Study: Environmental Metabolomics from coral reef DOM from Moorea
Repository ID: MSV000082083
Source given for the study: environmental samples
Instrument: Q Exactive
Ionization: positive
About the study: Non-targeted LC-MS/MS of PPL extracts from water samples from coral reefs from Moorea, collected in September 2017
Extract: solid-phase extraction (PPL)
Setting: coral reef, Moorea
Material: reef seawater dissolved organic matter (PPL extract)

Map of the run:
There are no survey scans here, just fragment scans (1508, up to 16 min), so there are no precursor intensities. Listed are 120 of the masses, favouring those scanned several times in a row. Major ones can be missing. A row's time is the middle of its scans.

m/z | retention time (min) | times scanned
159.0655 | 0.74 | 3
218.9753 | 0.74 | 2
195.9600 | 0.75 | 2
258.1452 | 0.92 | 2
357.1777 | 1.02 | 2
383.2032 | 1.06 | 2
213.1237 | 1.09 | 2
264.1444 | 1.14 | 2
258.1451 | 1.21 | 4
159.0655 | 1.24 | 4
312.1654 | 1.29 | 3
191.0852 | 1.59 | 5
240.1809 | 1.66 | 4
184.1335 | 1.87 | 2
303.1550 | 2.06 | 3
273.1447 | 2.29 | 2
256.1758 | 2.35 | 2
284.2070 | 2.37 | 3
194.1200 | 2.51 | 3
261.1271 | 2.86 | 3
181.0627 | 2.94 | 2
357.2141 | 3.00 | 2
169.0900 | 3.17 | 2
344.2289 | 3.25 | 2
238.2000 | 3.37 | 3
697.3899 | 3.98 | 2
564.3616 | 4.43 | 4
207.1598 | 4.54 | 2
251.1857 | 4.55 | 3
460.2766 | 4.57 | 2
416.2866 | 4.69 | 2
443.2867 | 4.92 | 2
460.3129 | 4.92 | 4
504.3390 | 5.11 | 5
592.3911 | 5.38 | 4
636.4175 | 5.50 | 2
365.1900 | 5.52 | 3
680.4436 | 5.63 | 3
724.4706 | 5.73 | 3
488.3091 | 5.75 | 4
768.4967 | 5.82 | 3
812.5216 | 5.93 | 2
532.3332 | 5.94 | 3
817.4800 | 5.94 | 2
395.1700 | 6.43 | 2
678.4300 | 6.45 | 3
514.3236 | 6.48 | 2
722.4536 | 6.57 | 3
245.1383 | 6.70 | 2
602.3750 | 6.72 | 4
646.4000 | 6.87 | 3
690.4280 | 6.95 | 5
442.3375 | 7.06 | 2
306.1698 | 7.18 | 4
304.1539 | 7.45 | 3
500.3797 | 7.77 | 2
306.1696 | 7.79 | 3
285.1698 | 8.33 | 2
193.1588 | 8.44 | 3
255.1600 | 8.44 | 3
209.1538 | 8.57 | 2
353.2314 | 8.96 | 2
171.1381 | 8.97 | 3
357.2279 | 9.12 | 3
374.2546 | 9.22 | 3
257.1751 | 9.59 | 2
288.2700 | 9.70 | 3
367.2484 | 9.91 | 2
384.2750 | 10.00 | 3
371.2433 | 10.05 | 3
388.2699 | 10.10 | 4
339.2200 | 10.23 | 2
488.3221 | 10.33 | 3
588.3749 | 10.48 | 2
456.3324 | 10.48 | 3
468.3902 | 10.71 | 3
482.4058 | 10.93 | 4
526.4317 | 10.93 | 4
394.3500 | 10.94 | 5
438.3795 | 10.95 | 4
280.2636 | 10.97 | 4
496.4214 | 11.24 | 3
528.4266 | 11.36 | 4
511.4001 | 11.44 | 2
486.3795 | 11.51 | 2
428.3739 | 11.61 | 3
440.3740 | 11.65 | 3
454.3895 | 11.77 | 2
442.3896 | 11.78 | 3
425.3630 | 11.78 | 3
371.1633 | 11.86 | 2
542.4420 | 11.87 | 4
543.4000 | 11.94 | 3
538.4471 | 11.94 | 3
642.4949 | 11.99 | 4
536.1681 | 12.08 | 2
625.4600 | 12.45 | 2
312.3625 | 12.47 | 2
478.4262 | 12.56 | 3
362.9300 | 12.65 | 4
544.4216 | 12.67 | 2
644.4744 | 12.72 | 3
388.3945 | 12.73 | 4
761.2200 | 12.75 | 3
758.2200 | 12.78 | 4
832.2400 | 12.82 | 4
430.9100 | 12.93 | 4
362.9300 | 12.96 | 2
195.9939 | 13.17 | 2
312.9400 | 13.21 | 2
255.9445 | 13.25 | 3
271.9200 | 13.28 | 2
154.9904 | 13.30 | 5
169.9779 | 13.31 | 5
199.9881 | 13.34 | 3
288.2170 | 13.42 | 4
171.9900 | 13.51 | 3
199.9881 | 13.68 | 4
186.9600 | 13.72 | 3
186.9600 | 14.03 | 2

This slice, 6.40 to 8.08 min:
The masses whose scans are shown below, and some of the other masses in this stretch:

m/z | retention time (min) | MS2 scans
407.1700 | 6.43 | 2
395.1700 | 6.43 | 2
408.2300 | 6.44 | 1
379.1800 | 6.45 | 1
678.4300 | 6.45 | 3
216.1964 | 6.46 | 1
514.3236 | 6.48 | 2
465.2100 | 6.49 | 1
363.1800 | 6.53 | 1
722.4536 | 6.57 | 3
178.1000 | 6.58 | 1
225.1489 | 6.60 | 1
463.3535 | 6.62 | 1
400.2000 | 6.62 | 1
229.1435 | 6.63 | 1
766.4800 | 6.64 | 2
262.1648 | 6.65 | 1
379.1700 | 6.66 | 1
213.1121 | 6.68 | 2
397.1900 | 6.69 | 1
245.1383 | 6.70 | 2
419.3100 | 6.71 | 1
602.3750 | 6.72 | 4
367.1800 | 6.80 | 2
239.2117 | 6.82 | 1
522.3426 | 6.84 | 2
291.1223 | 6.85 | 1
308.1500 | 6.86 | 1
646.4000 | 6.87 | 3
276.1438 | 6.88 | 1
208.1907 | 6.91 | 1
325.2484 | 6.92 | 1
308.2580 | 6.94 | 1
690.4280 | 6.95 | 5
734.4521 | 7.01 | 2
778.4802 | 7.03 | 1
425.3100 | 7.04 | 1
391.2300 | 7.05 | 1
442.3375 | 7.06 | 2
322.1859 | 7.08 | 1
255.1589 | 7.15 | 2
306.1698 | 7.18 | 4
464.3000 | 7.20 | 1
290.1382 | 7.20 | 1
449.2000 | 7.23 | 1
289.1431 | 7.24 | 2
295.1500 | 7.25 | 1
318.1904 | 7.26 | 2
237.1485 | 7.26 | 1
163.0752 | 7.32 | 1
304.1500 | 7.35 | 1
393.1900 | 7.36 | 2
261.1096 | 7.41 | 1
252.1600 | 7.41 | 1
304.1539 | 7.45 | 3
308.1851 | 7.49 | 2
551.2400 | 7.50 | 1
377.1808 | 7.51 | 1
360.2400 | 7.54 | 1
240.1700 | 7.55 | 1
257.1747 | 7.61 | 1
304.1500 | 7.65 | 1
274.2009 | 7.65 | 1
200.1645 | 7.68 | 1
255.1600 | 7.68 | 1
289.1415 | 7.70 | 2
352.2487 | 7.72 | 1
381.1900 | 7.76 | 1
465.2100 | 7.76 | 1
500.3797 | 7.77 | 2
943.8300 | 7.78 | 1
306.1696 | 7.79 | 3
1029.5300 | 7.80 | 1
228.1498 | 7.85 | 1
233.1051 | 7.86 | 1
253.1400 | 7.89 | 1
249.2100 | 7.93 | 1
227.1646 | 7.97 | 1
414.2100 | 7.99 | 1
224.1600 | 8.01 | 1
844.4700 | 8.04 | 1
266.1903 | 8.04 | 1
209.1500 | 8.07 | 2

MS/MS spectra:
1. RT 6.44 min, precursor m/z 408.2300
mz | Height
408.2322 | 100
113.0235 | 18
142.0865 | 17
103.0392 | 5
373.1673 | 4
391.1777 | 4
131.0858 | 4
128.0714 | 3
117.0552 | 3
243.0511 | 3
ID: By mass alone: 142.0865 C7H12NO2+, 131.0858 C10H11+, 117.0552 C5H9O3+, 113.0235 C5H5O3+, 103.0392 C4H7O3+. Formula candidates: C22H35NO4P+, score 0.09. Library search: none.

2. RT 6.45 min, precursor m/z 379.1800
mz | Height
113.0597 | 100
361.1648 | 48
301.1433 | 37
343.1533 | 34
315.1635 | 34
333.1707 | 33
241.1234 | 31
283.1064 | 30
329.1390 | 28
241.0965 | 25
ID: Neutral losses: CH2O2 + H2O to 315.1635. By mass alone: 113.0597 C6H9O2+. No confident formula. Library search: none.

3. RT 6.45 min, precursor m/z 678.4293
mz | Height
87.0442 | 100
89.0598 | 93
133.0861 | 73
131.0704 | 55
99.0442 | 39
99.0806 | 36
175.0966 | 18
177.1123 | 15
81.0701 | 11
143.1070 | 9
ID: C30H64NO15+; most likely C30H60O15 as [M+NH4]+. No structure assigned. Confidence 0.98.
Fragment ions:
- 177.1123: C8H17O4+
- 175.0966: C8H15O4+
- 143.1070: C8H15O2+
- 133.0861: C6H13O3+
- 131.0704: C6H11O3+
- 99.0806: C6H11O+
- 99.0442: C5H7O2+
- 89.0598: C4H9O2+
- 87.0442: C4H7O2+
- 81.0701: C6H9+

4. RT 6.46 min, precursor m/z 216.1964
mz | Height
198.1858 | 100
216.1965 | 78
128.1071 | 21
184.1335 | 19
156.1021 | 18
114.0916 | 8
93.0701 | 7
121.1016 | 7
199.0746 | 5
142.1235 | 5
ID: Ion formula C12H26NO2+; adduct and structure open. Confidence 1.00.
Fragment ions:
- 216.1965: precursor
- 198.1858: C12H24NO+ loss of H2O
- 142.1235: C8H16NO+ loss of C4H10O
- 128.1071: C7H14NO+ loss of C5H12O
- 121.1016: C9H13+
- 114.0916: C6H12NO+
- 93.0701: C7H9+

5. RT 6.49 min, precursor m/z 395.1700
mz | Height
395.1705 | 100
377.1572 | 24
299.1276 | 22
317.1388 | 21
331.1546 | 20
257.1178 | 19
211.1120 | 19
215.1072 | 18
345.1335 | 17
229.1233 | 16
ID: Ion formula probably C20H27O8+. Confidence 0.54.
Fragment ions:
- 395.1705: precursor
- 345.1335: C19H21O6+
- 331.1546: C19H23O5+ loss of CH2O2 + H2O
- 317.1388: C18H21O5+ loss of C2H6O3
- 299.1276: C18H19O4+
- 257.1178: C16H17O3+
- 229.1233: C15H17O2+
- 215.1072: C14H15O2+
- 211.1120: C15H15O+

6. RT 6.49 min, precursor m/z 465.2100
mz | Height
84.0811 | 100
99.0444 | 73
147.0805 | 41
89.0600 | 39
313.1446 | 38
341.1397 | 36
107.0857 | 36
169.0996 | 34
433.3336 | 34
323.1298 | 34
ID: By mass alone: 107.0857 C8H11+, 99.0444 C5H7O2+, 89.0600 C4H9O2+, 84.0811 C5H10N+. Often a marker: 89.0600 (polyethylene glycol unit), 84.0811 (lysine or pipecolate immonium); isomers are possible. No confident formula. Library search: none.

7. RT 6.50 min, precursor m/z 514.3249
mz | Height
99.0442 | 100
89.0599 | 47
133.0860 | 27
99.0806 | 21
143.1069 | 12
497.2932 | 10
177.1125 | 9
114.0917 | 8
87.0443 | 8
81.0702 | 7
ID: C23H48NO11+; most likely C23H44O11 as [M+NH4]+. No structure assigned. Confidence 0.94.
Fragment ions:
- 177.1125: C8H17O4+
- 143.1069: C8H15O2+
- 133.0860: C6H13O3+
- 99.0806: C6H11O+
- 99.0442: C5H7O2+
- 89.0599: C4H9O2+
- 87.0443: C4H7O2+
- 81.0702: C6H9+

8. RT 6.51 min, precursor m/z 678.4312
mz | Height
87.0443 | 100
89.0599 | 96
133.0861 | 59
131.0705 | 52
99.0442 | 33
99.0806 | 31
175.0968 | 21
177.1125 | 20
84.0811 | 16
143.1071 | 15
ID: C30H64NO15+; most likely C30H60O15 as [M+NH4]+. No structure assigned. Confidence 0.96.
Fragment ions:
- 177.1125: C8H17O4+
- 175.0968: C8H15O4+
- 143.1071: C8H15O2+
- 133.0861: C6H13O3+
- 131.0705: C6H11O3+
- 99.0806: C6H11O+
- 99.0442: C5H7O2+
- 89.0599: C4H9O2+
- 87.0443: C4H7O2+

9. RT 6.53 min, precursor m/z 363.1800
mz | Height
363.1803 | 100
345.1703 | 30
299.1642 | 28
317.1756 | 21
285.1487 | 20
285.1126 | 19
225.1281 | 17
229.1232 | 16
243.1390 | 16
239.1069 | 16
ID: C20H27O6+; most likely C20H26O6 as [M+H]+. No structure assigned. Confidence 0.87.
Fragment ions:
- 363.1803: precursor
- 345.1703: C20H25O5+ loss of H2O
- 317.1756: C19H25O4+ loss of CH2O2
- 299.1642: C19H23O3+ loss of CH2O2 + H2O
- 285.1487: C18H21O3+ loss of C2H6O3
- 285.1126: C17H17O4+
- 243.1390: C16H19O2+
- 229.1232: C15H17O2+
- 225.1281: C16H17O+

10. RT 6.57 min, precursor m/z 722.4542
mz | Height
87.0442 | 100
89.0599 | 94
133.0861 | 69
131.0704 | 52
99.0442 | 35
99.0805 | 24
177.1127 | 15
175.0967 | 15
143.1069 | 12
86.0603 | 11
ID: C32H68NO16+; most likely C32H64O16 as [M+NH4]+. No structure assigned. Confidence 0.97.
Fragment ions:
- 177.1127: C8H17O4+
- 175.0967: C8H15O4+
- 143.1069: C8H15O2+
- 133.0861: C6H13O3+
- 131.0704: C6H11O3+
- 99.0805: C6H11O+
- 99.0442: C5H7O2+
- 89.0599: C4H9O2+
- 87.0442: C4H7O2+

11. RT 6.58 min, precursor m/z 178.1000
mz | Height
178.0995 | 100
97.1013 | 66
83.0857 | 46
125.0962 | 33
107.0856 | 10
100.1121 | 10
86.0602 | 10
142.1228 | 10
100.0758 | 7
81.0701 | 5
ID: [M+H]+ of C8H16ClNO; best candidate, uncertain: 8-chlorooctanamide, NC(=O)CCCCCCCCl. Confidence 0.64.
Fragment ions:
- 178.0995: precursor
- 142.1228: C8H16NO+ loss of HCl
- 100.1121: C6H14N+ loss of C2H3ClO
- 100.0758: C5H10NO+ loss of C3H7Cl
- 97.1013: C7H13+ loss of CH4ClNO
- 86.0602: C4H8NO+ loss of C4H9Cl
- 83.0857: C6H11+ loss of C2H6ClNO
- 81.0701: C6H9+
Ranked candidates for C8H16ClNO [M+H]+:
- 8-chlorooctanamide, NC(=O)CCCCCCCCl, p=64%
- not listed, p=36%

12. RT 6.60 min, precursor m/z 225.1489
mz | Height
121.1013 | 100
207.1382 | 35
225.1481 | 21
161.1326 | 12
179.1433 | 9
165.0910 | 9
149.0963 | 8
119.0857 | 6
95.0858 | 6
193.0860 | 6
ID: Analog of 2-Methyl-3-methoxy-4-phenylbutyric acid (COC(Cc1ccccc1)C(C)C(=O)O); mass difference +16.0313, +CH4. Formula C13H20O3, [M+H]+. The formula is firmer than the structure.
Fragment ions:
- 225.1481: precursor
- 207.1382: C13H19O2+ loss of H2O
- 179.1433: C12H19O+ loss of CH2O2
- 165.0910: C10H13O2+ loss of C3H8O
- 161.1326: C12H17+ loss of CH2O2 + H2O
- 149.0963: C10H13O+ loss of C3H8O2
- 121.1013: C9H13+
- 119.0857: C9H11+
- 95.0858: C7H11+

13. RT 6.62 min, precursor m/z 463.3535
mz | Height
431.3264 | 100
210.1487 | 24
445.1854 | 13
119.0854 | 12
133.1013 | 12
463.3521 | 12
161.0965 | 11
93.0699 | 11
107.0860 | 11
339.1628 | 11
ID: Ion formula probably C27H47N2O4+. Confidence 0.54.
Fragment ions:
- 463.3521: precursor
- 431.3264: C26H43N2O3+ loss of CH4O
- 210.1487: C12H20NO2+
- 161.0965: C11H13O+
- 133.1013: C10H13+
- 119.0854: C9H11+
- 107.0860: C8H11+
- 93.0699: C7H9+

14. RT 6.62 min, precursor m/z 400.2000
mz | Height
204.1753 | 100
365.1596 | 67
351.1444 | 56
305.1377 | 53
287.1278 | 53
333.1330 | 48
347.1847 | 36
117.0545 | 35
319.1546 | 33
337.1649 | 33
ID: By mass alone: 117.0545 C5H9O3+. No confident formula. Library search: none.

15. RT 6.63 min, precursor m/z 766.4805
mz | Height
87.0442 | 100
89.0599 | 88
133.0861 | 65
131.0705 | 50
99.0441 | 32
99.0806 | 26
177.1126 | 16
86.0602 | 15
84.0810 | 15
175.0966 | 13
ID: C34H72NO17+; most likely C34H68O17 as [M+NH4]+. No structure assigned. Confidence 0.88.
Fragment ions:
- 177.1126: C8H17O4+
- 175.0966: C8H15O4+
- 133.0861: C6H13O3+
- 131.0705: C6H11O3+
- 99.0806: C6H11O+
- 99.0441: C5H7O2+
- 89.0599: C4H9O2+
- 87.0442: C4H7O2+

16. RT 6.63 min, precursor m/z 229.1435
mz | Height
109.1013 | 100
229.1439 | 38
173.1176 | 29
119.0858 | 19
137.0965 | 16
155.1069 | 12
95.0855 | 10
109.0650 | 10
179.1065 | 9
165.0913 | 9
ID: C12H21O4+; most likely C12H20O4 as [M+H]+. No structure assigned. Confidence 0.88.
Fragment ions:
- 229.1439: precursor
- 179.1065: C11H15O2+
- 173.1176: C9H17O3+ loss of C3H4O
- 165.0913: C10H13O2+
- 155.1069: C9H15O2+ loss of C3H6O2
- 137.0965: C9H13O+ loss of C3H8O3
- 119.0858: C9H11+
- 109.1013: C8H13+
- 109.0650: C7H9O+
- 95.0855: C7H11+

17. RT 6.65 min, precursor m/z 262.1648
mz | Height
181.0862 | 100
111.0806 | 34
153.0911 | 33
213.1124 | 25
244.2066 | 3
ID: C12H24NO5+; most likely C12H20O5 as [M+NH4]+. No structure assigned. Confidence 0.91.
Fragment ions:
- 213.1124: C11H17O4+
- 181.0862: C10H13O3+
- 153.0911: C9H13O2+
- 111.0806: C7H11O+

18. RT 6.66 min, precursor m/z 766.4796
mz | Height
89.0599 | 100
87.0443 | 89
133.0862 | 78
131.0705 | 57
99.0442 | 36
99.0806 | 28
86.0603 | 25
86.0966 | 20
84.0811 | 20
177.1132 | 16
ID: Ion formula C34H72NO17+; adduct and structure open. Confidence 0.96.
Fragment ions:
- 177.1132: C8H17O4+
- 133.0862: C6H13O3+
- 131.0705: C6H11O3+
- 99.0806: C6H11O+
- 99.0442: C5H7O2+
- 89.0599: C4H9O2+
- 87.0443: C4H7O2+

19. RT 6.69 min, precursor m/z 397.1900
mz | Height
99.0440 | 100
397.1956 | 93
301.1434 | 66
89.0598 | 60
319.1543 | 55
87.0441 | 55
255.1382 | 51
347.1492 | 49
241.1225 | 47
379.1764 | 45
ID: By mass alone: 99.0440 C5H7O2+, 89.0598 C4H9O2+, 87.0441 C4H7O2+. Often a marker: 89.0598 (polyethylene glycol unit); isomers are possible. No confident formula. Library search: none.

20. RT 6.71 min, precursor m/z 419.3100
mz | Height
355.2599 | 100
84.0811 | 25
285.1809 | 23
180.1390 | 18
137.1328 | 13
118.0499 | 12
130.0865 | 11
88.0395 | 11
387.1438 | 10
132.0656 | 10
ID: By mass alone: 137.1328 C10H17+, 132.0656 C5H10NO3+, 130.0865 C6H12NO2+, 118.0499 C4H8NO3+, 88.0395 C3H6NO2+, 84.0811 C5H10N+. Often a marker: 84.0811 (lysine or pipecolate immonium); isomers are possible. No confident formula. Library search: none.

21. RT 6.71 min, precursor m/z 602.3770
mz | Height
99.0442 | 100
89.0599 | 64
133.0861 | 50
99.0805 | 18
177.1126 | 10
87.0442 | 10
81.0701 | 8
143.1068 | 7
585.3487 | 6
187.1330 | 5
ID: C27H56NO13+; most likely C27H52O13 as [M+NH4]+. No structure assigned. Confidence 0.99.
Fragment ions:
- 585.3487: C27H53O13+ loss of NH3
- 187.1330: C10H19O3+
- 177.1126: C8H17O4+
- 143.1068: C8H15O2+
- 133.0861: C6H13O3+
- 99.0805: C6H11O+
- 99.0442: C5H7O2+
- 89.0599: C4H9O2+
- 87.0442: C4H7O2+
- 81.0701: C6H9+

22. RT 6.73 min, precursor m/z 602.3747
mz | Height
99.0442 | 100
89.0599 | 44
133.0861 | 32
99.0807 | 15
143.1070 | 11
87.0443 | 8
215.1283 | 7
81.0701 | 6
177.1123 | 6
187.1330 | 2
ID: C27H56NO13+; most likely C27H52O13 as [M+NH4]+. No structure assigned. Confidence 0.98.
Fragment ions:
- 215.1283: C11H19O4+
- 177.1123: C8H17O4+
- 143.1070: C8H15O2+
- 133.0861: C6H13O3+
- 99.0807: C6H11O+
- 99.0442: C5H7O2+
- 89.0599: C4H9O2+
- 87.0443: C4H7O2+
- 81.0701: C6H9+

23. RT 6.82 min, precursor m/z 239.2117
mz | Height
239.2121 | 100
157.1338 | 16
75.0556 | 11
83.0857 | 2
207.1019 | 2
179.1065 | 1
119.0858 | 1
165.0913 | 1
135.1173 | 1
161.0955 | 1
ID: C14H27N2O+; most likely C14H26N2O as [M+H]+. No structure assigned. Confidence 0.93.
Fragment ions:
- 239.2121: precursor
- 157.1338: C8H17N2O+ loss of C6H10
- 135.1173: C10H15+
- 119.0858: C9H11+
- 83.0857: C6H11+
- 75.0556: C2H7N2O+

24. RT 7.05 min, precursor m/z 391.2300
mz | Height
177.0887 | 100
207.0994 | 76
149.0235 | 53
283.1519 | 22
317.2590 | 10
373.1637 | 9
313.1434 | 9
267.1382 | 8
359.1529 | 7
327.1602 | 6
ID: Likely Hexa(methoxymethyl)melamine, COCN(COC)c1nc(N(COC)COC)nc(N(COC)COC)n1 (C15H30N6O6, [M+H]+). Confidence 0.75.
Fragment ions:
- 207.0994: C8H11N6O+
- 177.0887: C7H9N6+
- 149.0235: C8H5O3+
Ranked candidates for C15H30N6O6 [M+H]+:
- Hexa(methoxymethyl)melamine, COCN(COC)c1nc(N(COC)COC)nc(N(COC)COC)n1, p=75%
- not listed, p=25%

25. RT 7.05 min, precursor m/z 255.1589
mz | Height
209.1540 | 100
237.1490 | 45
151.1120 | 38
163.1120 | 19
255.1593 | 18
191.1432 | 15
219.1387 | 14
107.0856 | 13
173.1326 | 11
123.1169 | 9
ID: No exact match. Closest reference: a known compound, CC(C(=O)O)=C1CCC2(C)CCC(O)C(C)C2C1=O ([M+H]+ 267.1591), shifted by -12.0000 (-C). Likely C14H22O4, observed as [M+H]+. Treat the relationship as a lead only.
Fragment ions:
- 255.1593: precursor
- 237.1490: C14H21O3+ loss of H2O
- 219.1387: C14H19O2+ loss of 2 H2O
- 209.1540: C13H21O2+ loss of CH2O2
- 191.1432: C13H19O+ loss of CH2O2 + H2O
- 173.1326: C13H17+
- 163.1120: C11H15O+ loss of C3H8O3
- 123.1169: C9H15+
- 107.0856: C8H11+

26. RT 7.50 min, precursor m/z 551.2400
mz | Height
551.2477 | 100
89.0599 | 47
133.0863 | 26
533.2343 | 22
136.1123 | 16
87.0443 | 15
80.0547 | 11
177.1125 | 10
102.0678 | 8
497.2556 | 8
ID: By mass alone: 136.1123 C9H14N+, 133.0863 C6H13O3+, 89.0599 C4H9O2+, 87.0443 C4H7O2+. Often a marker: 133.0863 (polyethylene glycol unit), 89.0599 (polyethylene glycol unit); isomers are possible. No confident formula. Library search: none.

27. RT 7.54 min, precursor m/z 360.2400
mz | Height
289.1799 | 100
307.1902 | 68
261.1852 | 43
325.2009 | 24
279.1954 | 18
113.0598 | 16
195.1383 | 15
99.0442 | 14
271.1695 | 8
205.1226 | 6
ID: C18H34NO6+; most likely C18H30O6 as [M+NH4]+. No structure assigned. Confidence 0.99.
Fragment ions:
- 325.2009: C18H29O5+ loss of H2O + NH3
- 307.1902: C18H27O4+ loss of 2 H2O + NH3
- 289.1799: C18H25O3+
- 279.1954: C17H27O3+
- 271.1695: C18H23O2+
- 261.1852: C17H25O2+
- 195.1383: C12H19O2+
- 113.0598: C6H9O2+
- 99.0442: C5H7O2+

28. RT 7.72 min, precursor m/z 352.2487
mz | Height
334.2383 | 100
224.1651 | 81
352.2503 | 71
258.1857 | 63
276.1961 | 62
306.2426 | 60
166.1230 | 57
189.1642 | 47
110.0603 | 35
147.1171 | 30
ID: Ion formula C20H34NO4+; adduct and structure open. Confidence 1.00.
Fragment ions:
- 352.2503: precursor
- 334.2383: C20H32NO3+ loss of H2O
- 306.2426: C19H32NO2+ loss of CH2O2
- 276.1961: C17H26NO2+ loss of C3H8O2
- 258.1857: C17H24NO+
- 224.1651: C13H22NO2+
- 189.1642: C14H21+
- 166.1230: C10H16NO+
- 147.1171: C11H15+
- 110.0603: C6H8NO+

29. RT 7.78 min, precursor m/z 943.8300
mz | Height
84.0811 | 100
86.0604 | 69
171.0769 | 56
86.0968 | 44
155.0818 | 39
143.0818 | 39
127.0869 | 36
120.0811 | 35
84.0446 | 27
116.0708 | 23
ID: By mass alone: 171.0769 C7H11N2O3+, 155.0818 C7H11N2O2+, 143.0818 C6H11N2O2+, 127.0869 C6H11N2O+, 120.0811 C8H10N+, 116.0708 C5H10NO2+, 86.0968 C5H12N+, 86.0604 C4H8NO+, 84.0811 C5H10N+, 84.0446 C4H6NO+. Often a marker: 120.0811 (phenylalanine immonium), 86.0968 (leucine or isoleucine immonium), 84.0811 (lysine or pipecolate immonium); isomers are possible. No confident formula. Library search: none.

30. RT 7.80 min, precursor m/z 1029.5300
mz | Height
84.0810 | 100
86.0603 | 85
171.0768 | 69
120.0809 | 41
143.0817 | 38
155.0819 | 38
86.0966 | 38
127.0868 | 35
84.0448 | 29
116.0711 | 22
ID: By mass alone: 171.0768 C7H11N2O3+, 155.0819 C7H11N2O2+, 143.0817 C6H11N2O2+, 127.0868 C6H11N2O+, 120.0809 C8H10N+, 116.0711 C5H10NO2+, 86.0966 C5H12N+, 86.0603 C4H8NO+, 84.0810 C5H10N+, 84.0448 C4H6NO+. Often a marker: 120.0809 (phenylalanine immonium), 86.0966 (leucine or isoleucine immonium), 84.0810 (lysine or pipecolate immonium); isomers are possible. No confident formula. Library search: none.

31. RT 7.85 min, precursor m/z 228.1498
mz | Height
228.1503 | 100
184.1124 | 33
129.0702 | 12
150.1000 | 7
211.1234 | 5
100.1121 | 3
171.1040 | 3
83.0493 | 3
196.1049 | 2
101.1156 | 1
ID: Ion formula probably C14H18N3+. Confidence 0.85.
Fragment ions:
- 228.1503: precursor
- 211.1234: C14H15N2+ loss of NH3
- 184.1124: C13H14N+ loss of CH4N2
- 129.0702: C10H9+ loss of C4H9N3
- 100.1121: C6H14N+

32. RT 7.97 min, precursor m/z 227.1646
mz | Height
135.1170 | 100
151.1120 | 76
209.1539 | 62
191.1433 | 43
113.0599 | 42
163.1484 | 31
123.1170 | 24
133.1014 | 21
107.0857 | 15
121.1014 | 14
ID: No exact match. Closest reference: Loliolide, CC1(C)CC(O)CC2(C)OC(=O)C=C12 ([M+H]+ 197.1172), shifted by +30.0470 (+C2H6). Ion C13H23O3+, neutral C13H22O3. Treat the relationship as a lead only.
Fragment ions:
- 209.1539: C13H21O2+ loss of H2O
- 191.1433: C13H19O+ loss of 2 H2O
- 163.1484: C12H19+ loss of CH2O2 + H2O
- 151.1120: C10H15O+ loss of C3H8O2
- 135.1170: C10H15+ loss of C3H8O3
- 133.1014: C10H13+
- 123.1170: C9H15+
- 121.1014: C9H13+
- 113.0599: C6H9O2+
- 107.0857: C8H11+

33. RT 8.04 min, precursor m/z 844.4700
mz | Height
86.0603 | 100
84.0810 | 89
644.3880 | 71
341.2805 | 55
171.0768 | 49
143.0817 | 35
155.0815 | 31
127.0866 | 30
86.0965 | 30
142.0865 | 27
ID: By mass alone: 171.0768 C7H11N2O3+, 155.0815 C7H11N2O2+, 143.0817 C6H11N2O2+, 142.0865 C7H12NO2+, 127.0866 C6H11N2O+, 86.0965 C5H12N+, 86.0603 C4H8NO+, 84.0810 C5H10N+. Often a marker: 86.0965 (leucine or isoleucine immonium), 84.0810 (lysine or pipecolate immonium); isomers are possible. No confident formula. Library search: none.

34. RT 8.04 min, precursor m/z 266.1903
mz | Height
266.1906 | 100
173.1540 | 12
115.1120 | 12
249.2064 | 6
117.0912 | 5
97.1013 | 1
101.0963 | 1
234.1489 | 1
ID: By mass alone: 173.1540 C10H21O2+, 117.0912 C6H13O2+, 115.1120 C7H15O+. No confident formula. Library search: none.

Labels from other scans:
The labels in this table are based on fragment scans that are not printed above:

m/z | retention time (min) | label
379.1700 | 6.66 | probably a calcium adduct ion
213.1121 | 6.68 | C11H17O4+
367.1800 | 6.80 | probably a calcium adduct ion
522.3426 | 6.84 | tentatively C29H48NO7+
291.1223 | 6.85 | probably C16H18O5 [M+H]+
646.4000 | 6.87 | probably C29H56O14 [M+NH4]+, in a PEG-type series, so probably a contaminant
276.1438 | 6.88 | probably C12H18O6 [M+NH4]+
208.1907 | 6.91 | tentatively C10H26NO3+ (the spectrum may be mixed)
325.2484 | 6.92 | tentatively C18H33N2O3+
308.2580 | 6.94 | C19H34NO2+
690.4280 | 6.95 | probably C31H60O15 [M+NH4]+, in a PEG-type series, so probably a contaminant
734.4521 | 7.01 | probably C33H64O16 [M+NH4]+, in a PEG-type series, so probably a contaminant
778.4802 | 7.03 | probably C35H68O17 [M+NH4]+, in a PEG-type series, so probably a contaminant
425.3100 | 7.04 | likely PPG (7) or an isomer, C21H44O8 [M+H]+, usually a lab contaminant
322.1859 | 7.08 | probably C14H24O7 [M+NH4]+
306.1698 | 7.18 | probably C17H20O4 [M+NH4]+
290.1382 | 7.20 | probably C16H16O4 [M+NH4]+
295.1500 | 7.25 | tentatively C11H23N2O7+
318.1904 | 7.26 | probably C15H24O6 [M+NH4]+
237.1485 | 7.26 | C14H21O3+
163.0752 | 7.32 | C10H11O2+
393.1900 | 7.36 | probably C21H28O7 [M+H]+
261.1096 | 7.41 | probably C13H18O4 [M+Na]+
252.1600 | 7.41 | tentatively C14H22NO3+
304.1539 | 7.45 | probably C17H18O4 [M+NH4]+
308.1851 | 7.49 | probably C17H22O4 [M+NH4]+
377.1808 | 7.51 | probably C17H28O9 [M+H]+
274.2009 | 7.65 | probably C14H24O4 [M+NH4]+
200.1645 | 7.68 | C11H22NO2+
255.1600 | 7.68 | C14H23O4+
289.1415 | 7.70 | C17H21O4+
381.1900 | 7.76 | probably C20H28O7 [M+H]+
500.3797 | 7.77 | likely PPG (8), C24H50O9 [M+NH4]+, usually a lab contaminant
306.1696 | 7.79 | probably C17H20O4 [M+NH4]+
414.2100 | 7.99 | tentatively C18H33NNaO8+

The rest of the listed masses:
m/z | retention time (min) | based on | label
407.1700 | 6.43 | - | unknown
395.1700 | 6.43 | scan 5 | tentatively C20H27O8+
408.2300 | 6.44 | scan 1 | unknown
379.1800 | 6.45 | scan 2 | unknown
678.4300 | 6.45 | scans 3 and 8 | probably C30H60O15 [M+NH4]+
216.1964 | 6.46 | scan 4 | C12H26NO2+
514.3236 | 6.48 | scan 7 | probably C23H44O11 [M+NH4]+, in a PEG-type series, so probably a contaminant
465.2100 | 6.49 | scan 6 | unknown
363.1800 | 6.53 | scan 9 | probably C20H26O6 [M+H]+
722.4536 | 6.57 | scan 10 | probably C32H64O16 [M+NH4]+
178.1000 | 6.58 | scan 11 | tentatively 8-chlorooctanamide, C8H16ClNO [M+H]+
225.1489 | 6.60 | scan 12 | probably C13H20O3 [M+H]+
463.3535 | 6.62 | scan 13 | tentatively C27H47N2O4+
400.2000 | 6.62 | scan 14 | unknown
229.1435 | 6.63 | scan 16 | probably C12H20O4 [M+H]+
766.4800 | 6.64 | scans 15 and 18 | probably C34H68O17 [M+NH4]+
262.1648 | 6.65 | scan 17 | probably C12H20O5 [M+NH4]+
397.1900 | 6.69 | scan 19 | unknown
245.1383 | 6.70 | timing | probably [M+H]+ of the molecule that gives 262.1648 (C12H20O5)
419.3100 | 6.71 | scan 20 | unknown
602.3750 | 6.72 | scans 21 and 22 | probably C27H52O13 [M+NH4]+, in a PEG-type series, so probably a contaminant
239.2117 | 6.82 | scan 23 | probably C14H26N2O [M+H]+
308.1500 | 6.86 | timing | probably [M+NH4]+ of the molecule that gives 291.1223 (C16H18O5)
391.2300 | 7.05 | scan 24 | likely Hexa(methoxymethyl)melamine, C15H30N6O6 [M+H]+, usually a lab contaminant
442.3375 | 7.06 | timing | probably [M+NH4]+ of the molecule that gives 425.3100 (likely PPG (7) or an isomer), usually a lab contaminant
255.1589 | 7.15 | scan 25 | probably C14H22O4 [M+H]+
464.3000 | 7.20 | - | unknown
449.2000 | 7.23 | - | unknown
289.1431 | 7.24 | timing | probably [M+H]+ of the molecule that gives 306.1698 (C17H20O4)
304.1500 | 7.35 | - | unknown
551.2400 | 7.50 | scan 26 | unknown
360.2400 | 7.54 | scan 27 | probably C18H30O6 [M+NH4]+
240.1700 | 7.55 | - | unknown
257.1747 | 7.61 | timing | probably [M+H]+ of the molecule that gives 274.2009 (C14H24O4)
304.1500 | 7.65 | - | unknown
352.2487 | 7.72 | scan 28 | C20H34NO4+
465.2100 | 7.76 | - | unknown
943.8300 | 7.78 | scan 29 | unknown
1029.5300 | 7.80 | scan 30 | unknown
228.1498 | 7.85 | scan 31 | tentatively C14H18N3+
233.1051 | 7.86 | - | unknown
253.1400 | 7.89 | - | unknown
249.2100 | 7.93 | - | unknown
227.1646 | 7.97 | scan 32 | probably C13H22O3 [M+H]+
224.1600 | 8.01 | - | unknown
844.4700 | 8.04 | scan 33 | unknown
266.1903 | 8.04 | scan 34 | unknown
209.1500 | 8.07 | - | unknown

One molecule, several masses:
- At 6.65 min, 2 masses probably come from one molecule, C12H20O5: 262.1648 [M+NH4]+ and 245.1383 [M+H]+.
- At 6.85 min, 2 masses probably come from one molecule, C16H18O5: 291.1223 [M+H]+ and 308.1500 [M+NH4]+.
- At 7.04 min, 2 masses probably come from one molecule, likely PPG (7) or an isomer (C21H44O8), usually a lab contaminant: 425.3100 [M+H]+ and 442.3375 [M+NH4]+.
- At 7.18 min, 2 masses probably come from one molecule, C17H20O4: 306.1698 [M+NH4]+ and 289.1431 [M+H]+.
- At 7.65 min, 2 masses probably come from one molecule, C14H24O4: 274.2009 [M+NH4]+ and 257.1747 [M+H]+.